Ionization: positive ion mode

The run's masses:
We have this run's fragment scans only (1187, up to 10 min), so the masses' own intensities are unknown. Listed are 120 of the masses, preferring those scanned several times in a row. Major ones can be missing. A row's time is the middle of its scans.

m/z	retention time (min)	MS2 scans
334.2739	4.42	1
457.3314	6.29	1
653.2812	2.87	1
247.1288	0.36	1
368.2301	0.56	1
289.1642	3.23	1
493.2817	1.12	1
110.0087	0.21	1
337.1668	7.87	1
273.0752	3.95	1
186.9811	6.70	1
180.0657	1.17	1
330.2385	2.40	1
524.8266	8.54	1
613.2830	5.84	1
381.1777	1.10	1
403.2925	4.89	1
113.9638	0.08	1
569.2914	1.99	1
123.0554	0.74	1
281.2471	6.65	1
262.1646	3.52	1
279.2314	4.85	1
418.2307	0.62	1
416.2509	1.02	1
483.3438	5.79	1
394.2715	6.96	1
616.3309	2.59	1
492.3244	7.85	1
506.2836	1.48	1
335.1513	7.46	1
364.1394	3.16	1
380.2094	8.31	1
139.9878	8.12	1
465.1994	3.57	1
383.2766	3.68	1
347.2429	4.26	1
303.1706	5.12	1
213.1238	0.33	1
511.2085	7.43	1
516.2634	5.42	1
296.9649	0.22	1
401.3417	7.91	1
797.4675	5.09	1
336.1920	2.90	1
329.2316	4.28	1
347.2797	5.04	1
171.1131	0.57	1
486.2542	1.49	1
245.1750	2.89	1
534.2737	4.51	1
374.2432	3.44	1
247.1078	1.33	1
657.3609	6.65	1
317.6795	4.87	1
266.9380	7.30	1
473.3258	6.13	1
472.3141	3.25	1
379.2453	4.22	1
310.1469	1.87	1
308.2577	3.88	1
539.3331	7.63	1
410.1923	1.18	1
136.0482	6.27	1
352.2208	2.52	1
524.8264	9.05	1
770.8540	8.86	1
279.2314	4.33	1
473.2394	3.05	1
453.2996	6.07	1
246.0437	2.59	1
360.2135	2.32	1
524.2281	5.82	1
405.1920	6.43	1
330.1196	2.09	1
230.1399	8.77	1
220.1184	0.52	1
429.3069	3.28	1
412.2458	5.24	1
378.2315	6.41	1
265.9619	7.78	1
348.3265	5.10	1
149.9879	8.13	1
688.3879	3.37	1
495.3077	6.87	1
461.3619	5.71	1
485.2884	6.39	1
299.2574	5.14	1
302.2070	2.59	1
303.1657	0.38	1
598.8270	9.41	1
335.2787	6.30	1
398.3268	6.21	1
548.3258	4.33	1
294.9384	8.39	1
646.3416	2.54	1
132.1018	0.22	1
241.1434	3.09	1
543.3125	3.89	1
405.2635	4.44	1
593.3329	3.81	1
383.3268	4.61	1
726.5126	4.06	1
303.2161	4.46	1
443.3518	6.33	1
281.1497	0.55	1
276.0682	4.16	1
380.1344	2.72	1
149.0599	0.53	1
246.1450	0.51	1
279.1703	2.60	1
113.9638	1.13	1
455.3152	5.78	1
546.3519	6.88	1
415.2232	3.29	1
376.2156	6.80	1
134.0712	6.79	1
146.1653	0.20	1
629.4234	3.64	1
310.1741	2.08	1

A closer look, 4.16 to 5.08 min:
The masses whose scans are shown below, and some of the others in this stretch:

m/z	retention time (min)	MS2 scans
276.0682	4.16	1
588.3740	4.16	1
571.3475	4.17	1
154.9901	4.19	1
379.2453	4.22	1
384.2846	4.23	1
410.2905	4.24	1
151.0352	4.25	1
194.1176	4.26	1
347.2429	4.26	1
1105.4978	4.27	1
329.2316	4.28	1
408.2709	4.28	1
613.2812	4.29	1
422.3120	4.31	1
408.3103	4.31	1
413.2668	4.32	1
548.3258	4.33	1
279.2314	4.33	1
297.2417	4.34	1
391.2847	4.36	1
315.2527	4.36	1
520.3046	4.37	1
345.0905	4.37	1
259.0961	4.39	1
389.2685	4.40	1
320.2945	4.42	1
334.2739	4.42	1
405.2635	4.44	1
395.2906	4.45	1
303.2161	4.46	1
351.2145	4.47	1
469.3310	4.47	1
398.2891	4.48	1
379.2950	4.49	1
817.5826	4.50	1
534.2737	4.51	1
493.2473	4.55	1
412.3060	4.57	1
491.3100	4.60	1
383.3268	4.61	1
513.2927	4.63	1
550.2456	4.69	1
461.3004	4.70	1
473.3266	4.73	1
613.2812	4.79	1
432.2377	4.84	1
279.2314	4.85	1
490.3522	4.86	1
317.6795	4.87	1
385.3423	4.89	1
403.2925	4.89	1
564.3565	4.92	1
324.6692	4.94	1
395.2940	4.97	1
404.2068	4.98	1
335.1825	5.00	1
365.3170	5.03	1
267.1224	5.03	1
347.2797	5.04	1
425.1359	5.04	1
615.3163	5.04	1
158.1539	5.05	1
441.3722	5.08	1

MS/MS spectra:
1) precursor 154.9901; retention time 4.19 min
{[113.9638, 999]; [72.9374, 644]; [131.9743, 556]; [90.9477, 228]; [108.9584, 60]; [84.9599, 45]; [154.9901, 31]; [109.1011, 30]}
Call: Likely inorganic or metal-containing ion.

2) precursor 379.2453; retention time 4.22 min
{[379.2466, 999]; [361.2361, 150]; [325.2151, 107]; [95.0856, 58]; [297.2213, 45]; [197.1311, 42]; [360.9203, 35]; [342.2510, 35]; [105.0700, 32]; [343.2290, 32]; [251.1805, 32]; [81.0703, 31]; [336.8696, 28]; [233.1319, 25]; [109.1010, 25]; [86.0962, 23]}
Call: Neutral losses: H2O to 361.2361, 3 H2O to 325.2151. By mass alone: 109.1010 C8H13+, 105.0700 C8H9+, 95.0856 C7H11+, 86.0962 C5H12N+, 81.0703 C6H9+.

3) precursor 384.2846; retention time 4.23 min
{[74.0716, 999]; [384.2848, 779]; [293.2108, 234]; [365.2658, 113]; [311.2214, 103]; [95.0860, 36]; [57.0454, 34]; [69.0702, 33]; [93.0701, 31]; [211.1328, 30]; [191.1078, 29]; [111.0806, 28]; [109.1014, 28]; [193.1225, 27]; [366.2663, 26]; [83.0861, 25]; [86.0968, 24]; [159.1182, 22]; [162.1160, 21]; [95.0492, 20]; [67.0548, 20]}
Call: Tentative composition C20H38N3O4+.
Peaks: m/z 293.2108 C18H29O3+ (C2H9N3O lost) | m/z 311.2214 C18H31O4+ (C2H7N3 lost) | m/z 365.2658 C20H35N3O3+• | m/z 384.2848 C20H38N3O4+ (precursor)

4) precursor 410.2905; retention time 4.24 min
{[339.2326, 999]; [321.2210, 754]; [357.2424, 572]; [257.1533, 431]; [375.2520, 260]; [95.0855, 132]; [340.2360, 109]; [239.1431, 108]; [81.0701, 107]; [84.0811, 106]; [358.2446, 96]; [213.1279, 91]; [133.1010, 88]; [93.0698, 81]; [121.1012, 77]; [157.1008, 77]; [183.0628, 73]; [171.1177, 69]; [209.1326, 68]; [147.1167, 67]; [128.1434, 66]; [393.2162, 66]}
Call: Likely formula C23H36O5 ([M+NH4]+, ion C23H40NO5+).
Peaks: m/z 81.0701 C6H9+ | m/z 93.0698 C7H9+ | m/z 95.0855 C7H11+ | m/z 121.1012 C9H13+ | m/z 133.1010 C10H13+ | m/z 147.1167 C11H15+ | m/z 157.1008 C12H13+ | m/z 171.1177 C13H15+ | m/z 209.1326 C16H17+ | m/z 213.1279 C15H17O+ | m/z 321.2210 C23H29O+ | m/z 339.2326 C23H31O2+ | m/z 357.2424 C23H33O3+ (2 H2O + NH3 lost) | m/z 375.2520 C23H35O4+ (H2O + NH3 lost)
Chance of each structure for C23H36O5 [M+NH4]+: 20,22-dihydrodigoxigenin, CC12CCC(O)CC1CCC1C2CC(O)C2(C)C(C3COC(=O)C3)CCC12O, p=12% | CC12CCC(O)CC1CC(=O)C1C2CC(O)C2(C)C(CCCC(=O)O)CCC12, p=5% | CCCC1(C(O)CC=CC2C(O)CC(=O)C2CC=CCCCC(=O)O)CCC1, p=4% | CC(CCC(=O)O)C1CCC2C3C(O)CC4CC(O)CCC4(C)C3CC3OC312, p=3% | not listed, p=76%

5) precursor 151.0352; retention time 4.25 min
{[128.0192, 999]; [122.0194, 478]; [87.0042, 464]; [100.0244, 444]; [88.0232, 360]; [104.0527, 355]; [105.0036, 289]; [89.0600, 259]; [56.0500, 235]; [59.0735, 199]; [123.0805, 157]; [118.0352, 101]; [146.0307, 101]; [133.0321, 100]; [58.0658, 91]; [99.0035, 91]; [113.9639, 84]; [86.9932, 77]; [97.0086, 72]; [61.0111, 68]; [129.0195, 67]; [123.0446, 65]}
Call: Probably not a sample metabolite as such: magnesium adduct ion, MgC5H7N2O2+.

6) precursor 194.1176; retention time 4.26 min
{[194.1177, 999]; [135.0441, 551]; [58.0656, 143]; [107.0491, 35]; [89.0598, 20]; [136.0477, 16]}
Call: Tentatively (4-carboxyphenyl)methyl-trimethylazanium, C[N+](C)(C)Cc1ccc(C(=O)O)cc1 (C11H16NO2, [M]+).
Peaks: m/z 58.0656 C3H8N+ (C8H8O2 lost) | m/z 107.0491 C7H7O+ (C4H9NO lost) | m/z 135.0441 C8H7O2+ (C3H9N lost) | m/z 194.1177 C11H16NO2+ (precursor)
Chance of each structure for C11H16NO2 [M]+: (4-carboxyphenyl)methyl-trimethylazanium, C[N+](C)(C)Cc1ccc(C(=O)O)cc1, p=58% | (3-carboxyphenyl)methyl-trimethylazanium, C[N+](C)(C)Cc1cccc(C(=O)O)c1, p=6% | not listed, p=36%

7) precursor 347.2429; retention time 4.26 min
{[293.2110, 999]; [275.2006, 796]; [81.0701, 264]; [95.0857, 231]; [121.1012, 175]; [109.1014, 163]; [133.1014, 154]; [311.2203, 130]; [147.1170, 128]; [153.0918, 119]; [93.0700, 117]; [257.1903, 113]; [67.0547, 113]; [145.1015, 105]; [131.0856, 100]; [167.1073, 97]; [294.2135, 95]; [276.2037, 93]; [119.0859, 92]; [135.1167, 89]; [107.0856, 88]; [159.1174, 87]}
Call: Likely formula C18H34O6 ([M+H]+, ion C18H35O6+).
Peaks: m/z 67.0547 C5H7+ | m/z 81.0701 C6H9+ | m/z 93.0700 C7H9+ | m/z 95.0857 C7H11+ | m/z 107.0856 C8H11+ | m/z 109.1014 C8H13+ | m/z 119.0859 C9H11+ | m/z 121.1012 C9H13+ | m/z 131.0856 C10H11+ | m/z 133.1014 C10H13+ | m/z 135.1167 C10H15+ | m/z 145.1015 C11H13+ | m/z 147.1170 C11H15+ | m/z 153.0918 C9H13O2+ | m/z 159.1174 C12H15+ | m/z 167.1073 C10H15O2+ | m/z 257.1903 C18H25O+ | m/z 275.2006 C18H27O2+ | m/z 293.2110 C18H29O3+ (3 H2O lost) | m/z 311.2203 C18H31O4+ (2 H2O lost)

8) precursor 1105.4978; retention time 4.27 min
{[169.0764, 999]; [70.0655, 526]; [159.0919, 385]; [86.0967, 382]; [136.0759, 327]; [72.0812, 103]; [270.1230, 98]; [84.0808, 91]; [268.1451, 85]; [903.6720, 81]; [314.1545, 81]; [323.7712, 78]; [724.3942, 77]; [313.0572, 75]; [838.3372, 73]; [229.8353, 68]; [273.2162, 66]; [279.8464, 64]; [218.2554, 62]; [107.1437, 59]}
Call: By mass alone: 159.0919 C10H11N2+, 136.0759 C8H10NO+, 86.0967 C5H12N+, 84.0808 C5H10N+, 72.0812 C4H10N+, 70.0655 C4H8N+.

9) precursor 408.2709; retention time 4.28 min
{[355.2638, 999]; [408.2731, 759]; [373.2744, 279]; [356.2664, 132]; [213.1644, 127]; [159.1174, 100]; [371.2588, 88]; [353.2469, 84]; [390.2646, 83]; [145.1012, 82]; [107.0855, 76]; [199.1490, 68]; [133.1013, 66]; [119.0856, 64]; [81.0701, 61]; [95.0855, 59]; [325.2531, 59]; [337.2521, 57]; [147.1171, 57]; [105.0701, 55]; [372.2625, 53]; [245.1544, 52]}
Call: By mass alone: 159.1174 C12H15+, 147.1171 C11H15+, 145.1012 C11H13+, 133.1013 C10H13+, 119.0856 C9H11+, 107.0855 C8H11+, 105.0701 C8H9+, 95.0855 C7H11+, 81.0701 C6H9+.

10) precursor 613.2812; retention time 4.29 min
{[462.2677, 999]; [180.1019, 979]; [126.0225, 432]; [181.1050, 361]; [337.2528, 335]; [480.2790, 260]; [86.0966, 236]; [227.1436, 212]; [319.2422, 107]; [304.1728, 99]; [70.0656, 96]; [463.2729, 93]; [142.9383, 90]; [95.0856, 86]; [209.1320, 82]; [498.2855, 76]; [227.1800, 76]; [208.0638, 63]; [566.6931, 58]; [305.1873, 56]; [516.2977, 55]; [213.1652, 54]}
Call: [M+NH4]+ of C26H45NO10S2; a weak lead is 3-Sulfocholyltaurine, CC(CCC(=O)NCCS(=O)(=O)O)C1CCC2C3C(O)CC4CC(OS(=O)(=O)O)CCC4(C)C3CC(O)C12C or something close to it. Likely class: Steroids and steroid derivatives.
Peaks: m/z 70.0656 C4H8N+ | m/z 86.0966 C5H12N+ | m/z 95.0856 C7H11+ | m/z 126.0225 C2H8NO3S+ | m/z 180.1019 C10H14NO2+ | m/z 208.0638 C7H14NO4S+ | m/z 227.1436 C16H19O+ | m/z 227.1800 C17H23+ | m/z 304.1728 C18H26NOS+ | m/z 305.1873 C17H25N2O3+ | m/z 462.2677 C22H40NO9+ (C4H9NOS2 lost) | m/z 516.2977 C26H46NO7S+ (H3NO3S lost)
Chance of each structure for C26H45NO10S2 [M+NH4]+: 3-Sulfocholyltaurine, CC(CCC(=O)NCCS(=O)(=O)O)C1CCC2C3C(O)CC4CC(OS(=O)(=O)O)CCC4(C)C3CC(O)C12C, p=13% | CC(CCC(=O)NCCS(=O)(=O)O)C1CCC2C3C(OS(=O)(=O)O)CC4CC(O)CCC4(C)C3CC(O)C12C, p=6% | CC(CCC(=O)NCCS(=O)(=O)O)C1CCC2C3C(OS(=O)(=O)O)C(O)C4CC(O)CCC4(C)C3CCC12C, p=4% | not listed, p=77%

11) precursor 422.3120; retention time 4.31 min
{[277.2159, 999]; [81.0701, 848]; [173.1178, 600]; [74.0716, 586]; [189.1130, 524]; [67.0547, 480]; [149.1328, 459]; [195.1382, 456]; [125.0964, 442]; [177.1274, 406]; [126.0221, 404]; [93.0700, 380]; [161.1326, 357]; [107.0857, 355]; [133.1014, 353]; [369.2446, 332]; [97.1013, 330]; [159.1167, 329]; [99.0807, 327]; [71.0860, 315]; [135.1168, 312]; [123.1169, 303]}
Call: Probably MG 18:1;O3, C21H40O7, as [M+NH4]+.
Peaks: m/z 67.0547 C5H7+ | m/z 71.0860 C5H11+ | m/z 81.0701 C6H9+ | m/z 93.0700 C7H9+ | m/z 97.1013 C7H13+ | m/z 99.0807 C6H11O+ | m/z 107.0857 C8H11+ | m/z 123.1169 C9H15+ | m/z 125.0964 C8H13O+ | m/z 133.1014 C10H13+ | m/z 135.1168 C10H15+ | m/z 149.1328 C11H17+ | m/z 159.1167 C12H15+ | m/z 161.1326 C12H17+ | m/z 173.1178 C9H17O3+ | m/z 177.1274 C12H17O+ | m/z 189.1130 C9H17O4+ | m/z 195.1382 C12H19O2+ | m/z 277.2159 C18H29O2+

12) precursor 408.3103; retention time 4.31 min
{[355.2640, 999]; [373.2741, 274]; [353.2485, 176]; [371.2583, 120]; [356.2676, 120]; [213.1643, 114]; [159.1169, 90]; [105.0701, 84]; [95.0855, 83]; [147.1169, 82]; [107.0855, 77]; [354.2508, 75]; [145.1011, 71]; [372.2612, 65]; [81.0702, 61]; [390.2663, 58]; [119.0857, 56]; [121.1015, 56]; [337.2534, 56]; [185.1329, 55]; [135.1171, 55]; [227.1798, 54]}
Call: Likely formula C24H38O4 ([M+NH4]+, ion C24H42NO4+).
Peaks: m/z 81.0702 C6H9+ | m/z 95.0855 C7H11+ | m/z 105.0701 C8H9+ | m/z 107.0855 C8H11+ | m/z 119.0857 C9H11+ | m/z 121.1015 C9H13+ | m/z 135.1171 C10H15+ | m/z 145.1011 C11H13+ | m/z 147.1169 C11H15+ | m/z 159.1169 C12H15+ | m/z 185.1329 C14H17+ | m/z 213.1643 C16H21+ | m/z 337.2534 C24H33O+ | m/z 355.2640 C24H35O2+ (2 H2O + NH3 lost) | m/z 373.2741 C24H37O3+ (H2O + NH3 lost)
Chance of each structure for C24H38O4 [M+NH4]+: Apocholic acid, CC(CCC(=O)O)C1CCC2=C3CCC4CC(O)CCC4(C)C3CC(O)C21C, p=14% | 7alpha-hydroxy-3-oxo-5beta-cholan-24-oate, CC(CCC(=O)O)C1CCC2C3C(O)CC4CC(=O)CCC4(C)C3CCC12C, p=14% | not listed, p=72%

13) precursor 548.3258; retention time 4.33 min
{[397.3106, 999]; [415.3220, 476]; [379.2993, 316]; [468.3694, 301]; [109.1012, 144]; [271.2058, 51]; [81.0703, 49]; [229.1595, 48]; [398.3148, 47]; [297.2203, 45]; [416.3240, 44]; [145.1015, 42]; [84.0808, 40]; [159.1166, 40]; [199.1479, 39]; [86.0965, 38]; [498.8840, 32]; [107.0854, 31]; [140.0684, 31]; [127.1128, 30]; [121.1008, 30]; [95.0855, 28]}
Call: Tentative composition C27H50NO8S+.

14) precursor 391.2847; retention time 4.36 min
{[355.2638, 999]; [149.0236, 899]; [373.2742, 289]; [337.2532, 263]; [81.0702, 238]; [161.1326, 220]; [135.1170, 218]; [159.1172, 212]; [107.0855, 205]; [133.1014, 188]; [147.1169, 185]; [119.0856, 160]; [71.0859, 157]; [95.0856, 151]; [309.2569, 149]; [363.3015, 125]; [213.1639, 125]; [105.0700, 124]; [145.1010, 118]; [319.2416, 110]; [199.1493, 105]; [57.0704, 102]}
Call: Likely 12-Ketolithocholic acid, CC(CCC(=O)O)C1CCC2C3CCC4CC(O)CCC4(C)C3CC(=O)C12C or a close isomer (C24H38O4, [M+H]+).
Peaks: m/z 57.0704 C4H9+ | m/z 71.0859 C5H11+ | m/z 81.0702 C6H9+ | m/z 95.0856 C7H11+ | m/z 105.0700 C8H9+ | m/z 107.0855 C8H11+ | m/z 119.0856 C9H11+ | m/z 133.1014 C10H13+ | m/z 135.1170 C10H15+ | m/z 145.1010 C11H13+ | m/z 147.1169 C11H15+ | m/z 149.0236 C8H5O3+ | m/z 159.1172 C12H15+ | m/z 161.1326 C12H17+ | m/z 199.1493 C15H19+ (C9H20O4 lost) | m/z 213.1639 C16H21+ (C8H18O4 lost) | m/z 309.2569 C23H33+ | m/z 319.2416 C24H31+ | m/z 337.2532 C24H33O+ (3 H2O lost) | m/z 355.2638 C24H35O2+ (2 H2O lost) | m/z 373.2742 C24H37O3+ (H2O lost)
Chance of each structure for C24H38O4 [M+H]+: 12-Ketolithocholic acid, CC(CCC(=O)O)C1CCC2C3CCC4CC(O)CCC4(C)C3CC(=O)C12C, p=28% | 3beta-Hydroxy-11-oxo-5beta-cholan-24-oic Acid, CC(CCC(=O)O)C1CCC2C3CCC4CC(O)CCC4(C)C3C(=O)CC12C, p=12% | 3alpha,7beta-Dihydroxy-5beta-chol-22-en-24-oic Acid, CC(C=CC(=O)O)C1CCC2C3C(O)CC4CC(O)CCC4(C)C3CCC12C, p=6% | 7beta-Hydroxy-12-oxo-5beta-cholan-24-oic Acid, CC(CCC(=O)O)C1CCC2C3C(O)CC4CCCCC4(C)C3CC(=O)C12C, p=5% | not listed, p=49%

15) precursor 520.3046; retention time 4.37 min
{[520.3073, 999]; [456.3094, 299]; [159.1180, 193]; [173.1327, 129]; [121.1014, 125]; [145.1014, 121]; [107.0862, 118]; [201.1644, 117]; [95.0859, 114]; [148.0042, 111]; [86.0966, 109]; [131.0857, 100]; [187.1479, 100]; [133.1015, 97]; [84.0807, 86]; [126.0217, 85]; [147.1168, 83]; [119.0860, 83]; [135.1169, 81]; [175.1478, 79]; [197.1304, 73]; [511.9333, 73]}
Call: Tentative composition C27H47NNaO5S+. This scan alone may not settle the call.
Peaks: m/z 84.0807 C5H10N+ | m/z 86.0966 C5H12N+ | m/z 95.0859 C7H11+ | m/z 107.0862 C8H11+ | m/z 119.0860 C9H11+ | m/z 121.1014 C9H13+ | m/z 126.0217 C2H8NO3S+ | m/z 131.0857 C10H11+ | m/z 133.1015 C10H13+ | m/z 135.1169 C10H15+ | m/z 145.1014 C11H13+ | m/z 147.1168 C11H15+ | m/z 148.0042 C2H7NNaO3S+ | m/z 173.1327 C13H17+ | m/z 175.1478 C13H19+ | m/z 187.1479 C14H19+ | m/z 201.1644 C15H21+ | m/z 456.3094 C26H43NNaO4+ (CH4OS lost) | m/z 520.3073 C27H47NNaO5S+ (precursor)

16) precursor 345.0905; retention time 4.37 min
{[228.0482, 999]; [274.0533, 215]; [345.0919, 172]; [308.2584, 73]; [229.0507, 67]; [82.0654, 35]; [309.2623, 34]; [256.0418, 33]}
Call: Likely formula C17H16N2O4S ([M+H]+, ion C17H17N2O4S+). This scan alone may not settle the call.
Peaks: m/z 228.0482 C13H10NOS+ (C4H7NO3 lost) | m/z 274.0533 C14H12NO3S+ (C3H5NO lost) | m/z 345.0919 C17H17N2O4S+ (precursor)

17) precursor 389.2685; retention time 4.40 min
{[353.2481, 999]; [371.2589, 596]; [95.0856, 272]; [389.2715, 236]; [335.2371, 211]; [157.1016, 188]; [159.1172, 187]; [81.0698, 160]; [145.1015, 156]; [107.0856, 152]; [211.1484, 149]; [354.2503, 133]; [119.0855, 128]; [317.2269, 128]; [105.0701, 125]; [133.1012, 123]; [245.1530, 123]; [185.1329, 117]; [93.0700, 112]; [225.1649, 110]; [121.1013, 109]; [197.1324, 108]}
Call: Ion formula C24H37O4+; adduct and structure open.
Peaks: m/z 81.0698 C6H9+ | m/z 93.0700 C7H9+ | m/z 95.0856 C7H11+ | m/z 105.0701 C8H9+ | m/z 107.0856 C8H11+ | m/z 119.0855 C9H11+ | m/z 121.1013 C9H13+ | m/z 133.1012 C10H13+ | m/z 145.1015 C11H13+ | m/z 157.1016 C12H13+ | m/z 159.1172 C12H15+ | m/z 185.1329 C14H17+ | m/z 197.1324 C15H17+ (C9H20O4 lost) | m/z 211.1484 C16H19+ (C8H18O4 lost) | m/z 225.1649 C17H21+ (C7H16O4 lost) | m/z 245.1530 C16H21O2+ (C8H16O2 lost) | m/z 317.2269 C24H29+ | m/z 335.2371 C24H31O+ (3 H2O lost) | m/z 353.2481 C24H33O2+ (2 H2O lost) | m/z 371.2589 C24H35O3+ (H2O lost) | m/z 389.2715 C24H37O4+ (precursor)

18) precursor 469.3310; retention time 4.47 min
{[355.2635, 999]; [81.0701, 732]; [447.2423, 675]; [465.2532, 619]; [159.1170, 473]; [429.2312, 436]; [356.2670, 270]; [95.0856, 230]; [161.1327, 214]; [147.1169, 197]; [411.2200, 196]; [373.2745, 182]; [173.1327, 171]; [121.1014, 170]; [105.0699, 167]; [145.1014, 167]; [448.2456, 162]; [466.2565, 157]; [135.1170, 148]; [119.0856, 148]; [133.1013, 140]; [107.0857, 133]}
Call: Ion formula C30H45O4+; adduct and structure open.
Peaks: m/z 81.0701 C6H9+ | m/z 95.0856 C7H11+ | m/z 105.0699 C8H9+ | m/z 107.0857 C8H11+ | m/z 119.0856 C9H11+ | m/z 121.1014 C9H13+ | m/z 133.1013 C10H13+ | m/z 135.1170 C10H15+ | m/z 145.1014 C11H13+ | m/z 147.1169 C11H15+ | m/z 159.1170 C12H15+ | m/z 161.1327 C12H17+ | m/z 173.1327 C13H17+ | m/z 355.2635 C24H35O2+ (C6H10O2 lost) | m/z 373.2745 C24H37O3+ (C6H8O lost)

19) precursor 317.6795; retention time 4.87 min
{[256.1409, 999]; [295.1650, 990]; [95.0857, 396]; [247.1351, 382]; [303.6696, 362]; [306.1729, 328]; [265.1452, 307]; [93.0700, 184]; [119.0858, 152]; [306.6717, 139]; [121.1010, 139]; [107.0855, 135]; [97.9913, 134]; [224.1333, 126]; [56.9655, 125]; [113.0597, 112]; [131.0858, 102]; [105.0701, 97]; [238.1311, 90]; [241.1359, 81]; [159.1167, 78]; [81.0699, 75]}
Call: By mass alone: 107.0855 C8H11+, 105.0701 C8H9+, 95.0857 C7H11+, 93.0700 C7H9+, 81.0699 C6H9+.

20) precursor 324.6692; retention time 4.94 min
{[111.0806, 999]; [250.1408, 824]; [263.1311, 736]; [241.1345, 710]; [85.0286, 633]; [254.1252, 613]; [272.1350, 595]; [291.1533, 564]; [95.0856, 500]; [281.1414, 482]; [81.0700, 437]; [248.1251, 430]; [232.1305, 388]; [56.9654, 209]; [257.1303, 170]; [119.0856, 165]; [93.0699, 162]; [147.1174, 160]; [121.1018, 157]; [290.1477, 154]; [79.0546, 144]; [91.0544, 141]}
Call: By mass alone: 121.1018 C9H13+, 119.0856 C9H11+, 111.0806 C7H11O+, 95.0856 C7H11+, 93.0699 C7H9+, 91.0544 C7H7+, 85.0286 C4H5O2+, 81.0700 C6H9+, 79.0546 C6H7+.

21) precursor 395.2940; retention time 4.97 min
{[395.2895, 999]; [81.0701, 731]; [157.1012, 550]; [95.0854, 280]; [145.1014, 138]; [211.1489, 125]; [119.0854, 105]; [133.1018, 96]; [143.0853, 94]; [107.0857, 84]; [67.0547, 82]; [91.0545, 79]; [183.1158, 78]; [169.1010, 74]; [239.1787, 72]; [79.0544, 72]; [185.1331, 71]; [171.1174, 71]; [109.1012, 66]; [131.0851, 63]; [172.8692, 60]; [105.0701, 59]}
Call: Formula candidates: C27H39O2+, score 0.86. If C27H39O2+: fragments: 239.1787 C18H23+, 211.1489 C16H19+, 185.1331 C14H17+, 171.1174 C13H15+, 169.1010 C13H13+, 157.1012 C12H13+, 145.1014 C11H13+, 143.0853 C11H11+, 133.1018 C10H13+, 131.0851 C10H11+, 119.0854 C9H11+, 109.1012 C8H13+, 107.0857 C8H11+, 105.0701 C8H9+, 95.0854 C7H11+, 91.0545 C7H7+, 81.0701 C6H9+, 79.0544 C6H7+, 67.0547 C5H7+.

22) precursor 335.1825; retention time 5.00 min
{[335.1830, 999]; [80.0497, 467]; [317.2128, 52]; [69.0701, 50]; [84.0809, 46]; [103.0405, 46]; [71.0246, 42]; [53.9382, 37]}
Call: Ion formula C17H28NaO5+; adduct and structure open. This ion alone may not settle the call.

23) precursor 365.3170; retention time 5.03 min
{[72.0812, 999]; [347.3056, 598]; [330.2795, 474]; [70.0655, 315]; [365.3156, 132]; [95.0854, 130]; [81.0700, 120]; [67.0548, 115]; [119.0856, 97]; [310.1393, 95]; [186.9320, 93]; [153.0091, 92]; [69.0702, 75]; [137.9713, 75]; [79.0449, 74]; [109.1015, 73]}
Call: Tentatively the lipid FA 18:3;O amide of putrescine (C22H40N2O2, [M+H]+).
Peaks: m/z 67.0548 C5H7+ | m/z 69.0702 C5H9+ | m/z 70.0655 C4H8N+ | m/z 72.0812 C4H10N+ | m/z 81.0700 C6H9+ | m/z 95.0854 C7H11+ | m/z 109.1015 C8H13+ | m/z 119.0856 C9H11+ | m/z 330.2795 C22H36NO+ (H2O + NH3 lost) | m/z 347.3056 C22H39N2O+ (H2O lost) | m/z 365.3156 C22H41N2O2+ (precursor)

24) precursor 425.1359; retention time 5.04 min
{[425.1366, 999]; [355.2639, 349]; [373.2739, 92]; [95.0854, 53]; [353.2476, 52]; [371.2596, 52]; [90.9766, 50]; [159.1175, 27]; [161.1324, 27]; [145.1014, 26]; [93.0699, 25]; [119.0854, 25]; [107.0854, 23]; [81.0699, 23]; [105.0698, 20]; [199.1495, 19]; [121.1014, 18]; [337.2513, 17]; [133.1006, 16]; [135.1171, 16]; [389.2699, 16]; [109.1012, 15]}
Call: Tentative composition C22H26KO6+. This ion alone may not settle the call.

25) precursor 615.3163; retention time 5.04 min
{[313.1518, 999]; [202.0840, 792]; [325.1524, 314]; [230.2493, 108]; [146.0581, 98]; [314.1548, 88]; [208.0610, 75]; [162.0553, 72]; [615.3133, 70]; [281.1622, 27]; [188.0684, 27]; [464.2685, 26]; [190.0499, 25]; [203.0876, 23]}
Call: Likely Urobilinogen, CCC1=C(C)C(Cc2[nH]c(Cc3[nH]c(CC4NC(=O)C(C)=C4CC)c(C)c3CCC(=O)O)c(CCC(=O)O)c2C)NC1=O (C33H44N4O6, [M+Na]+).
Peaks: m/z 146.0581 C7H9NNaO+ | m/z 162.0553 C9H8NO2+ | m/z 202.0840 C10H13NNaO2+ | m/z 208.0610 C10H10NO4+ | m/z 230.2493 C14H32NO+ | m/z 615.3133 C33H44N4NaO6+ (precursor)
Chance of each structure for C33H44N4O6 [M+Na]+: Urobilinogen, CCC1=C(C)C(Cc2[nH]c(Cc3[nH]c(CC4NC(=O)C(C)=C4CC)c(C)c3CCC(=O)O)c(CCC(=O)O)c2C)NC1=O, p=72% | CCC1=C(C)C(Cc2[nH]c(Cc3[nH]c(CC4NC(=O)C(CC)=C4C)c(C)c3CCC(=O)O)c(CCC(=O)O)c2C)NC1=O, p=8% | not listed, p=20%

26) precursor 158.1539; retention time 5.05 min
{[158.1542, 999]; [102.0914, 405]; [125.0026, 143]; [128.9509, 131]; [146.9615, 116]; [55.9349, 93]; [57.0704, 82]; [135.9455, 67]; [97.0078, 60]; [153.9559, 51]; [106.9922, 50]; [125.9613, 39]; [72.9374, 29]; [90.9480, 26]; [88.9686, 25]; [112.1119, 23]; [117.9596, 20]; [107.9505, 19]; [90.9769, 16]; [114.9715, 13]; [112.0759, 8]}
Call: Likely formula C9H19NO ([M+H]+, ion C9H20NO+).

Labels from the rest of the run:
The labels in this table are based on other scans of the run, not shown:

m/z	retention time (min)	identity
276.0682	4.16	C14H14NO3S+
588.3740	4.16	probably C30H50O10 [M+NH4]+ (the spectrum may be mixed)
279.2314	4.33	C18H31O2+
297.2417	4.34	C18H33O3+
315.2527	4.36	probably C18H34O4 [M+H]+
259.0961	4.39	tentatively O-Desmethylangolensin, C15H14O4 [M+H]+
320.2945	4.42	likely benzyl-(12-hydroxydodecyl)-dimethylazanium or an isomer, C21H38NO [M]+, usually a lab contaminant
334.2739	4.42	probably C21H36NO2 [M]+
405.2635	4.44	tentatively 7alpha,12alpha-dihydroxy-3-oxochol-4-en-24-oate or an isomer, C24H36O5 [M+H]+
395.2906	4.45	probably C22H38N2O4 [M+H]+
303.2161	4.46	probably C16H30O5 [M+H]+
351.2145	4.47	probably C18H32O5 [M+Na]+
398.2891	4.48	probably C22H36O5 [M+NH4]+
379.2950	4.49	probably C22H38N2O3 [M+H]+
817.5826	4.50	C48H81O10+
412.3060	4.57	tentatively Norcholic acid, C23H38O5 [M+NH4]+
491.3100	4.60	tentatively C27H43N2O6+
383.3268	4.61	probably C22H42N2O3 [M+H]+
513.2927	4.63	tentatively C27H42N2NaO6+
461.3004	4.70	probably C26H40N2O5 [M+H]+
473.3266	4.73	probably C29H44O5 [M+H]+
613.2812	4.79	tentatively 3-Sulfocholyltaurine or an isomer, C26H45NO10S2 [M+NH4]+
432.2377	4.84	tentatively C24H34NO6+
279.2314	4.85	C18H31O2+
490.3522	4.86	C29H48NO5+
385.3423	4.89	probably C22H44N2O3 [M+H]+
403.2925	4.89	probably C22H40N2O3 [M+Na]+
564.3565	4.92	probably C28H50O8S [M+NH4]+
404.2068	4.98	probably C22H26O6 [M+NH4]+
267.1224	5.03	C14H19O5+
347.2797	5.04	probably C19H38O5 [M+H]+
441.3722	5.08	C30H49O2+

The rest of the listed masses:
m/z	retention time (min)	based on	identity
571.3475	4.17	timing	probably [M+H]+ of the molecule that gives 588.3740 (C30H50O10)
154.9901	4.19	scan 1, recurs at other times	probably an inorganic or metal-containing ion (perhaps background, or a peak's tail)
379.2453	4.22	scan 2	unlabelled
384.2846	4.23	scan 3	tentatively C20H38N3O4+
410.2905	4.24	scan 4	probably C23H36O5 [M+NH4]+
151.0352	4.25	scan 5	probably a magnesium adduct ion
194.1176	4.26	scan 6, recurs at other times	tentatively (4-carboxyphenyl)methyl-trimethylazanium, C11H16NO2 [M]+, usually a lab contaminant (perhaps background, or a peak's tail)
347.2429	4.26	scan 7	probably C18H34O6 [M+H]+
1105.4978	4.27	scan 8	unlabelled
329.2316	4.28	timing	probably [M+H-H2O]+ of the molecule that gives 347.2429 (C18H34O6)
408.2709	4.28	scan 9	unlabelled
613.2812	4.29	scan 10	tentatively 3-Sulfocholyltaurine or an isomer, C26H45NO10S2 [M+NH4]+
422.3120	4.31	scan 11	likely MG 18:1;O3, C21H40O7 [M+NH4]+
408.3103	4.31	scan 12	probably C24H38O4 [M+NH4]+
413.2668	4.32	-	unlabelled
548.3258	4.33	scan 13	tentatively C27H50NO8S+
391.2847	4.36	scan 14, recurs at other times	likely 12-Ketolithocholic acid or an isomer, C24H38O4 [M+H]+ (perhaps background, or a peak's tail)
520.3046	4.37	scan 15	tentatively C27H47NNaO5S+
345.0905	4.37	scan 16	probably C17H16N2O4S [M+H]+
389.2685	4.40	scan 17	C24H37O4+
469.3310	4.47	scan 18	C30H45O4+
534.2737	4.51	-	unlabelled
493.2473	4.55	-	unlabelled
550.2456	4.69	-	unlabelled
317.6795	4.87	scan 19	unlabelled
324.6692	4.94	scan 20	unlabelled
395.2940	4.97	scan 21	unlabelled
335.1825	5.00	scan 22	probably C17H28NaO5+
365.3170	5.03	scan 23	tentatively FA 18:3;O amide of putrescine, C22H40N2O2 [M+H]+
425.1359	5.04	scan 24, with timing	probably [M+K]+ of the molecule that gives 404.2068 (C22H26O6)
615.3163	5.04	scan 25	likely Urobilinogen, C33H44N4O6 [M+Na]+
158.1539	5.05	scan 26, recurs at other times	probably C9H19NO [M+H]+ (perhaps background, or a peak's tail)

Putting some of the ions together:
- At 4.16 min, 2 masses probably come from one molecule, C30H50O10: 588.3740 [M+NH4]+ and 571.3475 [M+H]+.
- At 4.26 min, 2 masses probably come from one molecule, C18H34O6: 347.2429 [M+H]+ and 329.2316 [M+H-H2O]+.
- At 4.98 min, 2 masses probably come from one molecule, C22H26O6: 404.2068 [M+NH4]+ and 425.1359 [M+K]+.